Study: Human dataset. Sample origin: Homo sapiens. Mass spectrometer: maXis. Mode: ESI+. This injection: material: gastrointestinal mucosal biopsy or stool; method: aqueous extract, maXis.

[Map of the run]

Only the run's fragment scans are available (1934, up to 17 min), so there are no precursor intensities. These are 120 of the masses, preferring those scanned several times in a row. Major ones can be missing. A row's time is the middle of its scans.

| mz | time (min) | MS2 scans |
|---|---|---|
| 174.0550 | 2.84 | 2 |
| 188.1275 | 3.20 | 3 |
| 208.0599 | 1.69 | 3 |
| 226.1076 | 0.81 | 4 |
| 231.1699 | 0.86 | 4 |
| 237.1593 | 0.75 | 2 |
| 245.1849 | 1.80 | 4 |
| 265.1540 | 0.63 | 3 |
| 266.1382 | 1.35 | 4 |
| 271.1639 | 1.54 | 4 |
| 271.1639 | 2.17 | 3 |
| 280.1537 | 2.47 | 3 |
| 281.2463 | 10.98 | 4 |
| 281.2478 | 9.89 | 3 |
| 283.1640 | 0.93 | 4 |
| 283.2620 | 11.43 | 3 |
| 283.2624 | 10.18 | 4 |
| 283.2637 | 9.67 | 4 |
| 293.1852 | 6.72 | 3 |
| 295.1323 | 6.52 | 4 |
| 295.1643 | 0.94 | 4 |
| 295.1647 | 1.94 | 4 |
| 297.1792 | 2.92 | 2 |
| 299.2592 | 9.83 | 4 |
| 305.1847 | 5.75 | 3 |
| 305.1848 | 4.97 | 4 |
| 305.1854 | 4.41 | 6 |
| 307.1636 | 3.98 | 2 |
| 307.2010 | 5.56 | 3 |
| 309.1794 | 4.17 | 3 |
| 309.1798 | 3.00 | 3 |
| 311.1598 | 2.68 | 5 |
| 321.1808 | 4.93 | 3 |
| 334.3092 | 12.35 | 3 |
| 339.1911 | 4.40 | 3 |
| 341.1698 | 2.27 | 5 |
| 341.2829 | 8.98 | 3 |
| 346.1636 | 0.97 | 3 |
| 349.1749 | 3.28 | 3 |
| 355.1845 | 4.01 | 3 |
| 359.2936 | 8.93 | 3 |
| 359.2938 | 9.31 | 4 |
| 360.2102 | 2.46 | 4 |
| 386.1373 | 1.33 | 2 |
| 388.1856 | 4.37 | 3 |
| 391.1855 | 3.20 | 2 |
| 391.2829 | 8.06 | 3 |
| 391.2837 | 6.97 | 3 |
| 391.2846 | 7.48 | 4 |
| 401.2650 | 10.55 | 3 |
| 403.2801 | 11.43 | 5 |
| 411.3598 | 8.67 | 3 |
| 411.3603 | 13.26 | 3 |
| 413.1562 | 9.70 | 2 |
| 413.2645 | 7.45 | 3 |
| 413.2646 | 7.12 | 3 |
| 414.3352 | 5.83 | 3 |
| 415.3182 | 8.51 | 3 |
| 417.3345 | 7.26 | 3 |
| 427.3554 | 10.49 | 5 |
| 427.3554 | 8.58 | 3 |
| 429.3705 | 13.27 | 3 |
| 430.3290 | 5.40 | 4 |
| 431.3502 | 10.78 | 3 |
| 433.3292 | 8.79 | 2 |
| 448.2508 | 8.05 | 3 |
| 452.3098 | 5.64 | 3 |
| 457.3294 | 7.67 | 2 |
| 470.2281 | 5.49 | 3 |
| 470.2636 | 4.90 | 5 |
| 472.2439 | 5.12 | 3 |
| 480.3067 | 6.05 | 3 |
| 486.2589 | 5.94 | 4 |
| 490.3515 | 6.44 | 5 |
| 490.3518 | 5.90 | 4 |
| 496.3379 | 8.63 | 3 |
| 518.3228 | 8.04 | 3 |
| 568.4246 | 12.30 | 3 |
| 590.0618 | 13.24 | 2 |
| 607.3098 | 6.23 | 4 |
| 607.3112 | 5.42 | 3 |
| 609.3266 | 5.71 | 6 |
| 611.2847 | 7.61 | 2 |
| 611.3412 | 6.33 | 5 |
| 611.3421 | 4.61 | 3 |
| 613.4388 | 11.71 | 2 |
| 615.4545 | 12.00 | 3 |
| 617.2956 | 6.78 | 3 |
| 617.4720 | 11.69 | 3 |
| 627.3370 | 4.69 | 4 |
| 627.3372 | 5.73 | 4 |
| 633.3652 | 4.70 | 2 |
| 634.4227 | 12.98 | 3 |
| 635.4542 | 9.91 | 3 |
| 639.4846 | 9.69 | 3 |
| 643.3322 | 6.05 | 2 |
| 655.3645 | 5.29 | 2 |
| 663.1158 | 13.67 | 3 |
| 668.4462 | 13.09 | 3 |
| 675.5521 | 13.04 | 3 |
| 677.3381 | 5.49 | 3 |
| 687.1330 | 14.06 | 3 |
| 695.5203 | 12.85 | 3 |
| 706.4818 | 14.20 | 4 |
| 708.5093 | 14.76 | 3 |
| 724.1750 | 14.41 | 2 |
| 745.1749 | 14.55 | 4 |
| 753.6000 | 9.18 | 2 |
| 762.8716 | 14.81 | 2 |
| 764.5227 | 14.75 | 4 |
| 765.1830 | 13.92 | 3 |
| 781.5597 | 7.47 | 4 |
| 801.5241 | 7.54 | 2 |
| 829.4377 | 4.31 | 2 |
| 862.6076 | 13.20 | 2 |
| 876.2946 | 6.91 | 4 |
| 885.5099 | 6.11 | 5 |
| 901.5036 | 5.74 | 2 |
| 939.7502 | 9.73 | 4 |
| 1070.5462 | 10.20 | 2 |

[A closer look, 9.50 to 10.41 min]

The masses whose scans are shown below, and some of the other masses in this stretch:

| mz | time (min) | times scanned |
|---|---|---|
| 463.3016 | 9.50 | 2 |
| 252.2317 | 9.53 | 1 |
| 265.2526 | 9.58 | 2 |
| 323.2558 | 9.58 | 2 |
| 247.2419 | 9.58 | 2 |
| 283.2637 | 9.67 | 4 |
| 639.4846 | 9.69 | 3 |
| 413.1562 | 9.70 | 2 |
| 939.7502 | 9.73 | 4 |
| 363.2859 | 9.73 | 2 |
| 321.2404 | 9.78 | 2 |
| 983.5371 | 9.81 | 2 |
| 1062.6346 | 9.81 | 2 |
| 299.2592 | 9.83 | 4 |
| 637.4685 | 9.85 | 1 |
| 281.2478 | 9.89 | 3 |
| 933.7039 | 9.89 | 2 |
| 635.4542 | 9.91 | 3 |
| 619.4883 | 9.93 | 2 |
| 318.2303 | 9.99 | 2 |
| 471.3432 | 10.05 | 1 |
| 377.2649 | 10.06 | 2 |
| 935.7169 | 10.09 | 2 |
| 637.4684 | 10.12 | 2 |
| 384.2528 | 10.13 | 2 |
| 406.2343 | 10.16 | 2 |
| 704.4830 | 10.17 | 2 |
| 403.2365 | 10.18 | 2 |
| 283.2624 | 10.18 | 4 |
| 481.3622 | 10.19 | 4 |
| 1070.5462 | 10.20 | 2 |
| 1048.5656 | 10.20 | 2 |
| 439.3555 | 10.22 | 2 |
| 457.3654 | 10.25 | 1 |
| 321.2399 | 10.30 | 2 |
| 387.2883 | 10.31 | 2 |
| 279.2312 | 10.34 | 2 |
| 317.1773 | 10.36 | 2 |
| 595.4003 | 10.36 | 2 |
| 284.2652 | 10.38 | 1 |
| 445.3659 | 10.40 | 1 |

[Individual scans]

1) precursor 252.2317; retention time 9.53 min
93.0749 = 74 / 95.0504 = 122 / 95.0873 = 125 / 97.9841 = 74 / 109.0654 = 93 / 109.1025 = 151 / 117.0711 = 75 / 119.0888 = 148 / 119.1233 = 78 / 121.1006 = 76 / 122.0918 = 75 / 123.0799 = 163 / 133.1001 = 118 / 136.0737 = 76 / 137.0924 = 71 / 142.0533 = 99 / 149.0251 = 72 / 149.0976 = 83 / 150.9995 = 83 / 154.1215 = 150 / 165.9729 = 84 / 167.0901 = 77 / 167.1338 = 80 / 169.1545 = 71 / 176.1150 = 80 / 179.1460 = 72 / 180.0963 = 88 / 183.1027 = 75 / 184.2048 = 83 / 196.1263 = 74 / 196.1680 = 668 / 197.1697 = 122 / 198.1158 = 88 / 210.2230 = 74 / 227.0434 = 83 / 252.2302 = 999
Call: Mass differences fit C2H2O to 210.2230. Small ions: 121.1006 C9H13+, 109.0654 C7H9O+. Formula: undetermined. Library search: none.

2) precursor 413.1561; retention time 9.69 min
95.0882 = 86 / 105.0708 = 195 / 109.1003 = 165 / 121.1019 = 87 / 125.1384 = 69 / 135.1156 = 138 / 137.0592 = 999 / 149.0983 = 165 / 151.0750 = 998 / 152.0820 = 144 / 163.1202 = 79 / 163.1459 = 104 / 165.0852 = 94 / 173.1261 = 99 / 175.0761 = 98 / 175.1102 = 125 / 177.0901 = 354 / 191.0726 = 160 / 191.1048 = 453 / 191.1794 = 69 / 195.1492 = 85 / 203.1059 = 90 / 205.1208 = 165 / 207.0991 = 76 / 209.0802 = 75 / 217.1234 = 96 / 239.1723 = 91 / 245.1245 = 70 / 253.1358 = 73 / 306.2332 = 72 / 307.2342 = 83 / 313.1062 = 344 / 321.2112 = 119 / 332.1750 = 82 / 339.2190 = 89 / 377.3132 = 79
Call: Ion formula C21H26NaO7+; adduct and structure open.
Peak formulas, by exact mass:
- m/z 105.0708 C8H9+
- m/z 109.1003 C8H13+
- m/z 121.1019 C9H13+
- m/z 137.0592 C8H9O2+
- m/z 151.0750 C9H11O2+
- m/z 175.0761 C11H11O2+
- m/z 175.1102 C10H16NaO+
- m/z 177.0901 C11H13O2+
- m/z 191.1048 C10H16NaO2+
- m/z 191.1794 C14H23+
- m/z 203.1059 C13H15O2+
- m/z 205.1208 C11H18NaO2+
- m/z 207.0991 C10H16NaO3+
- m/z 209.0802 C11H13O4+
- m/z 217.1234 C14H17O2+

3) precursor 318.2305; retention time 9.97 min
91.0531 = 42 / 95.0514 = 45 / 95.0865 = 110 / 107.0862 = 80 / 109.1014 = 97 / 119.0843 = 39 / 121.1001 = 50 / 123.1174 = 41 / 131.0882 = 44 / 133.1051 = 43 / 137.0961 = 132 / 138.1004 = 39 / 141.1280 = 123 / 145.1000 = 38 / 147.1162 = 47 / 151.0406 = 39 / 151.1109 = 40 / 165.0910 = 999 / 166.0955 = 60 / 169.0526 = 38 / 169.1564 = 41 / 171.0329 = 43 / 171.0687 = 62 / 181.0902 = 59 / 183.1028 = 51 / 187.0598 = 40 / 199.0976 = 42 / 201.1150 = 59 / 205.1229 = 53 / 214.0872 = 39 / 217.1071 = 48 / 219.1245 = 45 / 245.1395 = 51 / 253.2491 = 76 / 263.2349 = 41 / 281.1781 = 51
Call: Small ions: 141.1280 C9H17O+, 109.1014 C8H13+, 107.0862 C8H11+. Formula: undetermined. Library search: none.

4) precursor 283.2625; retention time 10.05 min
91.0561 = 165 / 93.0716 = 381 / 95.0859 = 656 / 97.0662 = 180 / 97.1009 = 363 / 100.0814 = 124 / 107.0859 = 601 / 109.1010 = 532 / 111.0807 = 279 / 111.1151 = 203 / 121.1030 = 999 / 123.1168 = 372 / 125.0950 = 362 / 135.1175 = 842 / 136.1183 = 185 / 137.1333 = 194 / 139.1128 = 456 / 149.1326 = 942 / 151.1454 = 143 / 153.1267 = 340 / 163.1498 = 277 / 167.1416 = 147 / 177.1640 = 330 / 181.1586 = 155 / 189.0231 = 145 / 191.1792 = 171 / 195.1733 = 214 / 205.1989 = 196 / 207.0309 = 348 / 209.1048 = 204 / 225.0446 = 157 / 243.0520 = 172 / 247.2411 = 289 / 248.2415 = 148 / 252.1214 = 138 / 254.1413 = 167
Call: Likely formula C18H34O2 ([M+H]+, ion C18H35O2+).

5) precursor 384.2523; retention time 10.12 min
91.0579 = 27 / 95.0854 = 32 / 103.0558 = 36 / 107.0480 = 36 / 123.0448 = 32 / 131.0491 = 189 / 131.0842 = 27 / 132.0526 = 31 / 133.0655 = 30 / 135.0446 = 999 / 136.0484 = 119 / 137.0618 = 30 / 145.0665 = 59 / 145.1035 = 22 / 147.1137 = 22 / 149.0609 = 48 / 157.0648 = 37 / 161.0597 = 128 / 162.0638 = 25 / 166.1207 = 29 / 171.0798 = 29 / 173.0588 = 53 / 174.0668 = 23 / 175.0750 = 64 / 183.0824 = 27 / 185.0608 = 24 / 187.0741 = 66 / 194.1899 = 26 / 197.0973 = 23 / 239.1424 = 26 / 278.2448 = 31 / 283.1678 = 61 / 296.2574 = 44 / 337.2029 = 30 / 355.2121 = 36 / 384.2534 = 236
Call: Tentative: guineensine (C24H33NO3, [M+H]+), CC(C)CNC(=O)C=CC=CCCCCCCC=Cc1ccc2c(c1)OCO2, or a close isomer. Chain isomers are possible. Class: Organoheterocyclic compounds / Benzodioxoles.
Peak formulas, by exact mass:
- m/z 123.0448 C7H7O2+
- m/z 131.0491 C9H7O+
- m/z 133.0655 C9H9O+
- m/z 135.0446 C8H7O2+
- m/z 157.0648 C11H9O+
- m/z 161.0597 C10H9O2+
- m/z 171.0798 C12H11O+
- m/z 173.0588 C11H9O2+
- m/z 175.0750 C11H11O2+
- m/z 283.1678 C19H23O2+
- m/z 384.2534 C24H34NO3+ (precursor)

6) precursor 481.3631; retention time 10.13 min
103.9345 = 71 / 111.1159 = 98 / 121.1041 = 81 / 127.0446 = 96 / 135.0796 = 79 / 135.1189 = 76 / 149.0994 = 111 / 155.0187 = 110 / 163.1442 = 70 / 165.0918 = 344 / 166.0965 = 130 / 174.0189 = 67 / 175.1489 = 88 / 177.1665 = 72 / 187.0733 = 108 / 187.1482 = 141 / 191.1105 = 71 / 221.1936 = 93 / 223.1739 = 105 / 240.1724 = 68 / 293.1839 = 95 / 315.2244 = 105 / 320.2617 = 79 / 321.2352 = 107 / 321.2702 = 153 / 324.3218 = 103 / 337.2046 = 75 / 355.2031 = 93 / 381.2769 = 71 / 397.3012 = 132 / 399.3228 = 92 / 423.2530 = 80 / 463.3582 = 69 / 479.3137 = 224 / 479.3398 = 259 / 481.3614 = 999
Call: Small ions: 165.0918 C10H13O2+, 163.1442 C7H19N2O2+. Formula: undetermined. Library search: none.

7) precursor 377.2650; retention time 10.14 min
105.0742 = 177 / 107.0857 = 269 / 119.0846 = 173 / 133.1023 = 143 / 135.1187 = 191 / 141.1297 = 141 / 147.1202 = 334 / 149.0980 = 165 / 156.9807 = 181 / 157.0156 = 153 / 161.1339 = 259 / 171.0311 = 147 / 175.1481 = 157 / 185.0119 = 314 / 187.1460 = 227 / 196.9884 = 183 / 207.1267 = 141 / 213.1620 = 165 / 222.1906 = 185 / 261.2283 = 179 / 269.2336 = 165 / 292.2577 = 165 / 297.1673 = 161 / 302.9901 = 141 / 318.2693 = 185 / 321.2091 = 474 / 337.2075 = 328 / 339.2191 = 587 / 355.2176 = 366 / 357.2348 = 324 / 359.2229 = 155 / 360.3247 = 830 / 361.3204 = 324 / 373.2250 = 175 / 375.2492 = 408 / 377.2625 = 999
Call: Small ions: 119.0846 C9H11+, 107.0857 C8H11+. Formula: undetermined. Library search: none.

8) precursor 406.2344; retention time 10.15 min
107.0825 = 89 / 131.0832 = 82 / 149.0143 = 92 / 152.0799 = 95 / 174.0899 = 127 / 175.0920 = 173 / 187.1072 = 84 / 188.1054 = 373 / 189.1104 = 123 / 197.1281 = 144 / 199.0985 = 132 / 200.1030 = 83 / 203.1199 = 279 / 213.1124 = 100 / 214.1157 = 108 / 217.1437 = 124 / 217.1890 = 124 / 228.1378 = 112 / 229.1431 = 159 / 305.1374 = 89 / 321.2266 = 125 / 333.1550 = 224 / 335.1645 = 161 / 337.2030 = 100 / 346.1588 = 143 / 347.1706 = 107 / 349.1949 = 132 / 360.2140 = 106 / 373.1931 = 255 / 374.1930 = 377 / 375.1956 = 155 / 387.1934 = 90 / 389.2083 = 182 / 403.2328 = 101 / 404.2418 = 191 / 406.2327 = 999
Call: Appears at about the same time as scan 5, and the two masses fit one molecule, C24H33NO3, as [M+H]+ there and [M+Na]+ here. That would make the ion C24H33NNaO3+.

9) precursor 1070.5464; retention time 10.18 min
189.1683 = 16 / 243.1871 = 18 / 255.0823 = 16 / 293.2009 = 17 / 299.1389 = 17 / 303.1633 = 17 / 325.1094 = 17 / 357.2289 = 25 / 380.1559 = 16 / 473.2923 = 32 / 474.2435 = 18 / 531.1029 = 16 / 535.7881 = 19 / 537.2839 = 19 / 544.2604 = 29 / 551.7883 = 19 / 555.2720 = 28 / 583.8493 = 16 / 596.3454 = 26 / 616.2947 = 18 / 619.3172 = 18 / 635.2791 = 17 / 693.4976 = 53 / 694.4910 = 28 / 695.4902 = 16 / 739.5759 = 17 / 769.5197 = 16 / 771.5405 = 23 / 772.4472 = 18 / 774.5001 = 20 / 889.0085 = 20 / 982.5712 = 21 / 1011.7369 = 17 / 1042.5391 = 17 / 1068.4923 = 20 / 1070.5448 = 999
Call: [M+Na]+ of C57H77N9O8S; a weak lead is CCC(C)C1NC(=O)C(Cc2c[nH]c3ccccc23)NC(=O)C(Cc2ccccc2)NC(=O)C(Cc2ccccc2)NC(=O)C2CCCN2C(=O)C(CC(C)C)NC(=O)C(CC(C)C)NC(=O)C(CCSC)NC1=O or something close to it. Another ion of the same compound would help confirm this.

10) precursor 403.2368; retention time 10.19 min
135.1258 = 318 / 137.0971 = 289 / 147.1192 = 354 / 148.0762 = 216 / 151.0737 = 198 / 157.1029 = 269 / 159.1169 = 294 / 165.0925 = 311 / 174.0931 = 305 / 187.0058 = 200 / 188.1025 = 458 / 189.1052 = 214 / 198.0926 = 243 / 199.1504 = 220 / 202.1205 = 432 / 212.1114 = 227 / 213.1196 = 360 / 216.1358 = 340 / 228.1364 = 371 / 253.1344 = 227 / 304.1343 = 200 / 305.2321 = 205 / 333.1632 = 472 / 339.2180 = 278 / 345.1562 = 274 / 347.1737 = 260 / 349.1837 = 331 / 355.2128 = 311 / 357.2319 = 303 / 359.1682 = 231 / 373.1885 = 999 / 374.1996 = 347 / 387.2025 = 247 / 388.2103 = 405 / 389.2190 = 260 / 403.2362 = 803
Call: Mass differences fit CH2O2 to 357.2319. Small ions: 159.1169 C12H15+. Formula: undetermined. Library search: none.

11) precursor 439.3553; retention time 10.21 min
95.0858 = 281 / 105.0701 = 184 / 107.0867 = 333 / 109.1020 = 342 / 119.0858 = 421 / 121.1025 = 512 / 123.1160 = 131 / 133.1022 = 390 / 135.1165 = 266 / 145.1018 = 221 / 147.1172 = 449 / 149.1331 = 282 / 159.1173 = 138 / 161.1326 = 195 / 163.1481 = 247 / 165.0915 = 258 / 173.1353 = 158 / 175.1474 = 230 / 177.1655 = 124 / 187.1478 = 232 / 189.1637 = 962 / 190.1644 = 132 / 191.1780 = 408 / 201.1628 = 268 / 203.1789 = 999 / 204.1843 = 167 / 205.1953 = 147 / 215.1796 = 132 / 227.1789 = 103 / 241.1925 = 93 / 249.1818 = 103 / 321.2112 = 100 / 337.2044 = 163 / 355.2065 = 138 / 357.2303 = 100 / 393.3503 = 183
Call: Ion formula C30H47O2+; adduct and structure open.
Structure candidates, most likely first:
- Ursolic acid (Malol), CC1CC(C(=O)O)C2CCC3(C)C(=CCC4C5(C)CCC(O)C(C)(C)C5CCC43C)C2C1C as [M+H-H2O]+ (0.07)
- Oleanolic acid, CC1(C)CCC2(C(=O)O)CCC3(C)C(=CCC4C5(C)CCC(O)C(C)(C)C5CCC43C)C2C1 as [M+H-H2O]+ (0.06)
- Betulinic Acid, C=C(C)C1CCC2(C(=O)O)CCC3(C)C(CCC4C5(C)CCC(O)C(C)(C)C5CCC43C)C12 as [M+H-H2O]+ (0.04)
- CC1(C)CCC2(C(=O)O)CCC3(C)C(=CCC4C5(C)CC=CC(C)(C)C5CCC43C)C2C1 as [M+H]+ (0.04)
- other (0.79)
Peak formulas, by exact mass:
- m/z 95.0858 C7H11+
- m/z 105.0701 C8H9+
- m/z 109.1020 C8H13+
- m/z 119.0858 C9H11+
- m/z 123.1160 C9H15+
- m/z 135.1165 C10H15+
- m/z 145.1018 C11H13+
- m/z 147.1172 C11H15+
- m/z 149.1331 C11H17+
- m/z 159.1173 C12H15+
- m/z 161.1326 C12H17+
- m/z 163.1481 C12H19+
- m/z 165.0915 C10H13O2+
- m/z 175.1474 C13H19+
- m/z 187.1478 C14H19+
- m/z 189.1637 C14H21+
- m/z 201.1628 C15H21+
- m/z 203.1789 C15H23+
- m/z 205.1953 C15H25+
- m/z 215.1796 C16H23+
- m/z 227.1789 C17H23+
- m/z 393.3503 C29H45+ (loss of CH2O2)

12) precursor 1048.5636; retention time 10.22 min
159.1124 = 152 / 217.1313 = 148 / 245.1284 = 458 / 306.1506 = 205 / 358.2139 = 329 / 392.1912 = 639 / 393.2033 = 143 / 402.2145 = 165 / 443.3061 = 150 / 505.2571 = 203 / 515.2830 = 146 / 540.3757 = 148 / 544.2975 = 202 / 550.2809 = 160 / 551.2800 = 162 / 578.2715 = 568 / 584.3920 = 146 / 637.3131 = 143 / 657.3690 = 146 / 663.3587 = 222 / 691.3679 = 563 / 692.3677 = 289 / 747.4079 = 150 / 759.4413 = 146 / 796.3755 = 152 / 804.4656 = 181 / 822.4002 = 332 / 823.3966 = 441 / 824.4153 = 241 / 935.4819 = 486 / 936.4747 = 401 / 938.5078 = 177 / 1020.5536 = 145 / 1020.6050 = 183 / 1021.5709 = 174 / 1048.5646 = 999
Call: Comes out with scan 9, and the two masses fit one molecule, C57H77N9O8S, as [M+Na]+ there and [M+H]+ here. [M+H]+ of C57H77N9O8S; a weak lead is CCC(C)C1NC(=O)C(Cc2c[nH]c3ccccc23)NC(=O)C(Cc2ccccc2)NC(=O)C(Cc2ccccc2)NC(=O)C2CCCN2C(=O)C(CC(C)C)NC(=O)C(CC(C)C)NC(=O)C(CCSC)NC1=O or something close to it. A better scan would help confirm this.
Structure candidates for C57H77N9O8S [M+H]+, most likely first:
- CCC(C)C1NC(=O)C(Cc2c[nH]c3ccccc23)NC(=O)C(Cc2ccccc2)NC(=O)C(Cc2ccccc2)NC(=O)C2CCCN2C(=O)C(CC(C)C)NC(=O)C(CC(C)C)NC(=O)C(CCSC)NC1=O (0.13)
- CCC(C)C1NC(=O)C(Cc2c[nH]c3ccccc23)NC(=O)C(Cc2ccccc2)NC(=O)C(Cc2ccccc2)NC(=O)C2CCCN2C(=O)C(C(C)CC)NC(=O)C(C(C)CC)NC(=O)C(CCSC)NC1=O (in silico) (0.06)
- other (0.81)
Peak formulas, by exact mass:
- m/z 159.1124 C7H15N2O2+
- m/z 935.4819 C51H67N8O7S+
- m/z 1020.5536 C56H76N8O8S+•
- m/z 1048.5646 C57H78N9O8S+ (precursor)

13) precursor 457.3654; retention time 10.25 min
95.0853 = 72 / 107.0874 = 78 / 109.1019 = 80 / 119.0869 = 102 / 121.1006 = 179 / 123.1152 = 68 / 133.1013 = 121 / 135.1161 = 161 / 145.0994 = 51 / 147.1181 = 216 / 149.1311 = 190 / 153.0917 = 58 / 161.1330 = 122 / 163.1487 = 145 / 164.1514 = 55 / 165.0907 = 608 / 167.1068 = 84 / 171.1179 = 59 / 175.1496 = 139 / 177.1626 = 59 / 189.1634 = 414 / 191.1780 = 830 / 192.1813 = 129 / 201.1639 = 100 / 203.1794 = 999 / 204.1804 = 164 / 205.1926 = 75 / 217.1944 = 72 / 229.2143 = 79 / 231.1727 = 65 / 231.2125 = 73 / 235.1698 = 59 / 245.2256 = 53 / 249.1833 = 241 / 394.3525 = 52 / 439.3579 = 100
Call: [M+H]+ of C30H48O3; a weak lead is Oleanolic acid, CC1(C)CCC2(C(=O)O)CCC3(C)C(=CCC4C5(C)CCC(O)C(C)(C)C5CCC43C)C2C1 or something close to it. Likely class: Prenol lipids.
Structure candidates for C30H48O3 [M+H]+, most likely first:
- Oleanolic acid, CC1(C)CCC2(C(=O)O)CCC3(C)C(=CCC4C5(C)CCC(O)C(C)(C)C5CCC43C)C2C1 (0.21)
- Ursolic acid, CC1CCC2(C(=O)O)CCC3(C)C(=CCC4C5(C)CCC(O)C(C)(C)C5CCC43C)C2C1C (0.12)
- Katonic acid, CC1(C(=O)O)CCC2(C)CCC3(C)C(=CCC4C5(C)CCC(O)C(C)(C)C5CCC43C)C2C1 (0.07)
- Ursolic acid (Malol), CC1CC(C(=O)O)C2CCC3(C)C(=CCC4C5(C)CCC(O)C(C)(C)C5CCC43C)C2C1C (0.05)
- Oleanolic Acid (Caryophyllin), CC1(C)CC(C(=O)O)C2CCC3(C)C(=CCC4C5(C)CCC(O)C(C)(C)C5CCC43C)C2C1 (0.05)
- other (0.50)
Peak formulas, by exact mass:
- m/z 95.0853 C7H11+
- m/z 109.1019 C8H13+
- m/z 121.1006 C9H13+
- m/z 133.1013 C10H13+
- m/z 135.1161 C10H15+
- m/z 153.0917 C9H13O2+
- m/z 161.1330 C12H17+
- m/z 163.1487 C12H19+
- m/z 165.0907 C10H13O2+
- m/z 167.1068 C10H15O2+
- m/z 189.1634 C14H21+
- m/z 201.1639 C15H21+
- m/z 203.1794 C15H23+
- m/z 217.1944 C16H25+
- m/z 235.1698 C15H23O2+
- m/z 245.2256 C18H29+
- m/z 439.3579 C30H47O2+ (loss of H2O)

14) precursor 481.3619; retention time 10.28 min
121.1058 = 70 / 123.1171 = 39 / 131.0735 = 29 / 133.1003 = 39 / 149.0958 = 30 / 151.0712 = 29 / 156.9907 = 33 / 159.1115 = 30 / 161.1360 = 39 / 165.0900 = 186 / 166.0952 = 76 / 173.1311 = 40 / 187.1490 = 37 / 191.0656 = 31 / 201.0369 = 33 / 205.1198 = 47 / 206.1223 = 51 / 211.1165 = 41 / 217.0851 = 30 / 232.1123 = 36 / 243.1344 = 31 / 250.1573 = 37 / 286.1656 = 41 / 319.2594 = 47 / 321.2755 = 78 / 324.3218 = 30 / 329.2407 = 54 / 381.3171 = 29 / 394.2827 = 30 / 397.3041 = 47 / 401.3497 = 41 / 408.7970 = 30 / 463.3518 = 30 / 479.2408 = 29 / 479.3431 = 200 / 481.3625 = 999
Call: Mass differences fit H2O to 463.3518. Small ions: 123.1171 C9H15+. Formula: undetermined. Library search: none.

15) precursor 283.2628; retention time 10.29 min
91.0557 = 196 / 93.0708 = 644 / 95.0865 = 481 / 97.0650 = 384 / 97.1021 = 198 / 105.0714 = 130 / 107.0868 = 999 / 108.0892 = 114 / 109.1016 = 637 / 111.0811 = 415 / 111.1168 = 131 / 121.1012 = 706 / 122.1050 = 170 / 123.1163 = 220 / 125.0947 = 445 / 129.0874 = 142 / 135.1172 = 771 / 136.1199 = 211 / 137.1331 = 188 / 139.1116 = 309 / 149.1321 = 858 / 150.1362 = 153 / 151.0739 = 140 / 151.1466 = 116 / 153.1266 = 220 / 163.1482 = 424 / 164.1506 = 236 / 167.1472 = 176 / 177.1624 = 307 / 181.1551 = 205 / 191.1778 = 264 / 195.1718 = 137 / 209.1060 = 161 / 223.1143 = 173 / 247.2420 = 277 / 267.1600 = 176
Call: Likely formula C18H34O2 ([M+H]+, ion C18H35O2+).
Peak formulas, by exact mass:
- m/z 93.0708 C7H9+
- m/z 95.0865 C7H11+
- m/z 97.0650 C6H9O+
- m/z 97.1021 C7H13+
- m/z 109.1016 C8H13+
- m/z 111.0811 C7H11O+
- m/z 111.1168 C8H15+
- m/z 121.1012 C9H13+
- m/z 123.1163 C9H15+
- m/z 135.1172 C10H15+
- m/z 137.1331 C10H17+
- m/z 139.1116 C9H15O+
- m/z 149.1321 C11H17+
- m/z 153.1266 C10H17O+
- m/z 247.2420 C18H31+ (loss of 2 H2O)

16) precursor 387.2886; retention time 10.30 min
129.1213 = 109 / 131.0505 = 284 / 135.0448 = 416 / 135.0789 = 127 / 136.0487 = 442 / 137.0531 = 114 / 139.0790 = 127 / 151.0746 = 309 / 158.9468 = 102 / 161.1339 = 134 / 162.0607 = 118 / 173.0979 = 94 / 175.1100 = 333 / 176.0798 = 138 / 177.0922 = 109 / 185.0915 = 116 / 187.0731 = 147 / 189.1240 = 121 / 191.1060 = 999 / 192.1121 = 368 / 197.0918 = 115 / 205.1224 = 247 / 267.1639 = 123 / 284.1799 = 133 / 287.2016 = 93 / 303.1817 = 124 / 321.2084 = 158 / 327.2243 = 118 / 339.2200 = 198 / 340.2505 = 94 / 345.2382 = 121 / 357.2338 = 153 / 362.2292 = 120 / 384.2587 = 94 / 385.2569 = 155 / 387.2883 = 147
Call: Best ion formula, uncertain: C25H39O3+. Much of the strong signal is not assigned to this ion.

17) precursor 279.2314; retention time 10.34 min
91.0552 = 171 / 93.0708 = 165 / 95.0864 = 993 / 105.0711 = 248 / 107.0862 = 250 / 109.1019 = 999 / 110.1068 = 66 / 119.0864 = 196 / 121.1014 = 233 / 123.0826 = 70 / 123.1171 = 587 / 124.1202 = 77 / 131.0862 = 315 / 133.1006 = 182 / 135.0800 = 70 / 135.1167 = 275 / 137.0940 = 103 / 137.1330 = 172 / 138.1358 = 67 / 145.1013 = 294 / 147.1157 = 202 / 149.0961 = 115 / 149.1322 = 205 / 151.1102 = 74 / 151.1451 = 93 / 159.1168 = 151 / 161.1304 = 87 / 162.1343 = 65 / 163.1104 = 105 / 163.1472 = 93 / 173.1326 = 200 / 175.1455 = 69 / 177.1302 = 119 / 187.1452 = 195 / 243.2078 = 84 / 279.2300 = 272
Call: Probably FA 18:3, C18H30O2, as [M+H]+.
Peak formulas, by exact mass:
- m/z 91.0552 C7H7+
- m/z 93.0708 C7H9+
- m/z 95.0864 C7H11+
- m/z 107.0862 C8H11+
- m/z 109.1019 C8H13+
- m/z 119.0864 C9H11+
- m/z 121.1014 C9H13+
- m/z 123.1171 C9H15+
- m/z 131.0862 C10H11+
- m/z 133.1006 C10H13+
- m/z 135.0800 C9H11O+
- m/z 135.1167 C10H15+
- m/z 137.1330 C10H17+
- m/z 145.1013 C11H13+
- m/z 149.0961 C10H13O+
- m/z 149.1322 C11H17+
- m/z 163.1472 C12H19+
- m/z 279.2300 C18H31O2+ (precursor)

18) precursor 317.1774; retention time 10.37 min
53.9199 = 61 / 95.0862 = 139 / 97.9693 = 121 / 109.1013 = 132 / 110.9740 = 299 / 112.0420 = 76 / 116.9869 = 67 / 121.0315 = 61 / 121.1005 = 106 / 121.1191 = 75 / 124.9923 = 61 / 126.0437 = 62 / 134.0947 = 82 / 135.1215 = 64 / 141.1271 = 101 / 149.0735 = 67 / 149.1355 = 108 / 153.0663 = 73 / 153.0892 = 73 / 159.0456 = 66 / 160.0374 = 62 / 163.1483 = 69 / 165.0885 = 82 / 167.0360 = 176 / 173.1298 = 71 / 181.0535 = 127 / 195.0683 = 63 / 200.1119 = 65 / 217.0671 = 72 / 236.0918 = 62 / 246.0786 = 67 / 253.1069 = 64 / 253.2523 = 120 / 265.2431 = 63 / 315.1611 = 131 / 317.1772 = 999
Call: Small ions: 163.1483 C12H19+, 121.1005 C9H13+, 109.1013 C8H13+, 95.0862 C7H11+. Formula: undetermined. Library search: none.

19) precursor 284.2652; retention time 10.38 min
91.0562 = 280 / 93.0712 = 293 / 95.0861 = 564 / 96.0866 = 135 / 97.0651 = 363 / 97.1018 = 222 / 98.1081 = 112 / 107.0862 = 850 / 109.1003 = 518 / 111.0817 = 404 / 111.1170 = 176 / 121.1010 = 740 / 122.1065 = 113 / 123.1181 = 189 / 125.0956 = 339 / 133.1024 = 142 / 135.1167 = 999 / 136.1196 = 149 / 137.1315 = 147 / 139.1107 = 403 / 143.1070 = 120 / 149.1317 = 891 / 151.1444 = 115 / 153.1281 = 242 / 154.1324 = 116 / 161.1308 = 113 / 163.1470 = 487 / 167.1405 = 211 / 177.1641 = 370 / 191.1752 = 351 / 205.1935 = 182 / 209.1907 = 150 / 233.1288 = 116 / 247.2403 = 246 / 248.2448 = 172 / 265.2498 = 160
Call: Likely formula C18H34O2 ([M+H]+, ion C18H35O2+). What was isolated is the M+1 isotope of that ion.

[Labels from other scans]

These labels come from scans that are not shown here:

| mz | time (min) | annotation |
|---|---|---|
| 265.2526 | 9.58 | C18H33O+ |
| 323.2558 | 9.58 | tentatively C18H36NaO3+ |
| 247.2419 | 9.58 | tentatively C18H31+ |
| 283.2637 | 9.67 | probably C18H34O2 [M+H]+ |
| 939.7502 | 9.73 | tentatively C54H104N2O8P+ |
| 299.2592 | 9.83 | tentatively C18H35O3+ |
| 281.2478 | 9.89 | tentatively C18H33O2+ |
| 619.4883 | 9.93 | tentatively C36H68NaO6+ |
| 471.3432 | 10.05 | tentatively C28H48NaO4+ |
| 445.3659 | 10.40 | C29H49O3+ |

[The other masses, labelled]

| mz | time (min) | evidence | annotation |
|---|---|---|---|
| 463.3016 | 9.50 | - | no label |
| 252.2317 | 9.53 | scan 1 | no label |
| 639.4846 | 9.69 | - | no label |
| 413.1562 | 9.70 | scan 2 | C21H26NaO7+ |
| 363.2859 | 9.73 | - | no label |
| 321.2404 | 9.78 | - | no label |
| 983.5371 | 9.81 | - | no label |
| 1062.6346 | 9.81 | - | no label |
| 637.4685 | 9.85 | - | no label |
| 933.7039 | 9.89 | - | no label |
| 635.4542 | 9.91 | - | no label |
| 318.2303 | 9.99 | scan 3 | no label |
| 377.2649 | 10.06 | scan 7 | no label |
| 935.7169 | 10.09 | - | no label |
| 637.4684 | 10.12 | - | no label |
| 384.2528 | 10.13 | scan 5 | tentatively guineensine or an isomer, C24H33NO3 [M+H]+ |
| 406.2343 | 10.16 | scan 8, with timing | probably [M+Na]+ of the molecule that gives 384.2528 (tentatively guineensine or an isomer) |
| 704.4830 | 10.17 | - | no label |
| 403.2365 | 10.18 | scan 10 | no label |
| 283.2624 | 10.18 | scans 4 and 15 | probably C18H34O2 [M+H]+ |
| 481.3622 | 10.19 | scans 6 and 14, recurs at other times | no label (perhaps background, or a peak's tail) |
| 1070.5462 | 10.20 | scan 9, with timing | probably [M+Na]+ of the molecule that gives 1048.5656 (C57H77N9O8S) |
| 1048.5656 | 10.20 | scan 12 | tentatively CCC(C)C1NC(=O)C(Cc2c[nH]c3ccccc23)NC(=O)C(Cc2ccccc2)NC(=O)C(Cc2ccccc2)NC(=O)C2CCCN2C(=O)C(CC(C)C)NC(=O)C(CC(C)C)NC(=O)C(CCSC)NC1=O or an isomer, C57H77N9O8S [M+H]+ |
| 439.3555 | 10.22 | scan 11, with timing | probably [M+H-H2O]+ of the molecule that gives 457.3654 (tentatively Oleanolic acid or an isomer) |
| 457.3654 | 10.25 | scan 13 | tentatively Oleanolic acid or an isomer, C30H48O3 [M+H]+ |
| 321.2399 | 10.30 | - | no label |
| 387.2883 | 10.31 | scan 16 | tentatively C25H39O3+ (the spectrum may be mixed) |
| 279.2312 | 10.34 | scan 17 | likely FA 18:3, C18H30O2 [M+H]+ |
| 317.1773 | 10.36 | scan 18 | no label |
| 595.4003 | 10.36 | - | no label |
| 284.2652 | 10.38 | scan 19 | perhaps an isotope peak of C18H35O2+ |

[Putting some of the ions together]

- At 10.13 min, 2 masses probably come from one molecule, tentatively guineensine or an isomer (C24H33NO3): 384.2528 [M+H]+ and 406.2343 [M+Na]+.
- At 10.20 min, 2 masses probably come from one molecule, tentatively CCC(C)C1NC(=O)C(Cc2c[nH]c3ccccc23)NC(=O)C(Cc2ccccc2)NC(=O)C(Cc2ccccc2)NC(=O)C2CCCN2C(=O)C(CC(C)C)NC(=O)C(CC(C)C)NC(=O)C(CCSC)NC1=O or an isomer (C57H77N9O8S): 1048.5656 [M+H]+ and 1070.5462 [M+Na]+.
- At 10.25 min, 2 masses probably come from one molecule, tentatively Oleanolic acid or an isomer (C30H48O3): 457.3654 [M+H]+ and 439.3555 [M+H-H2O]+.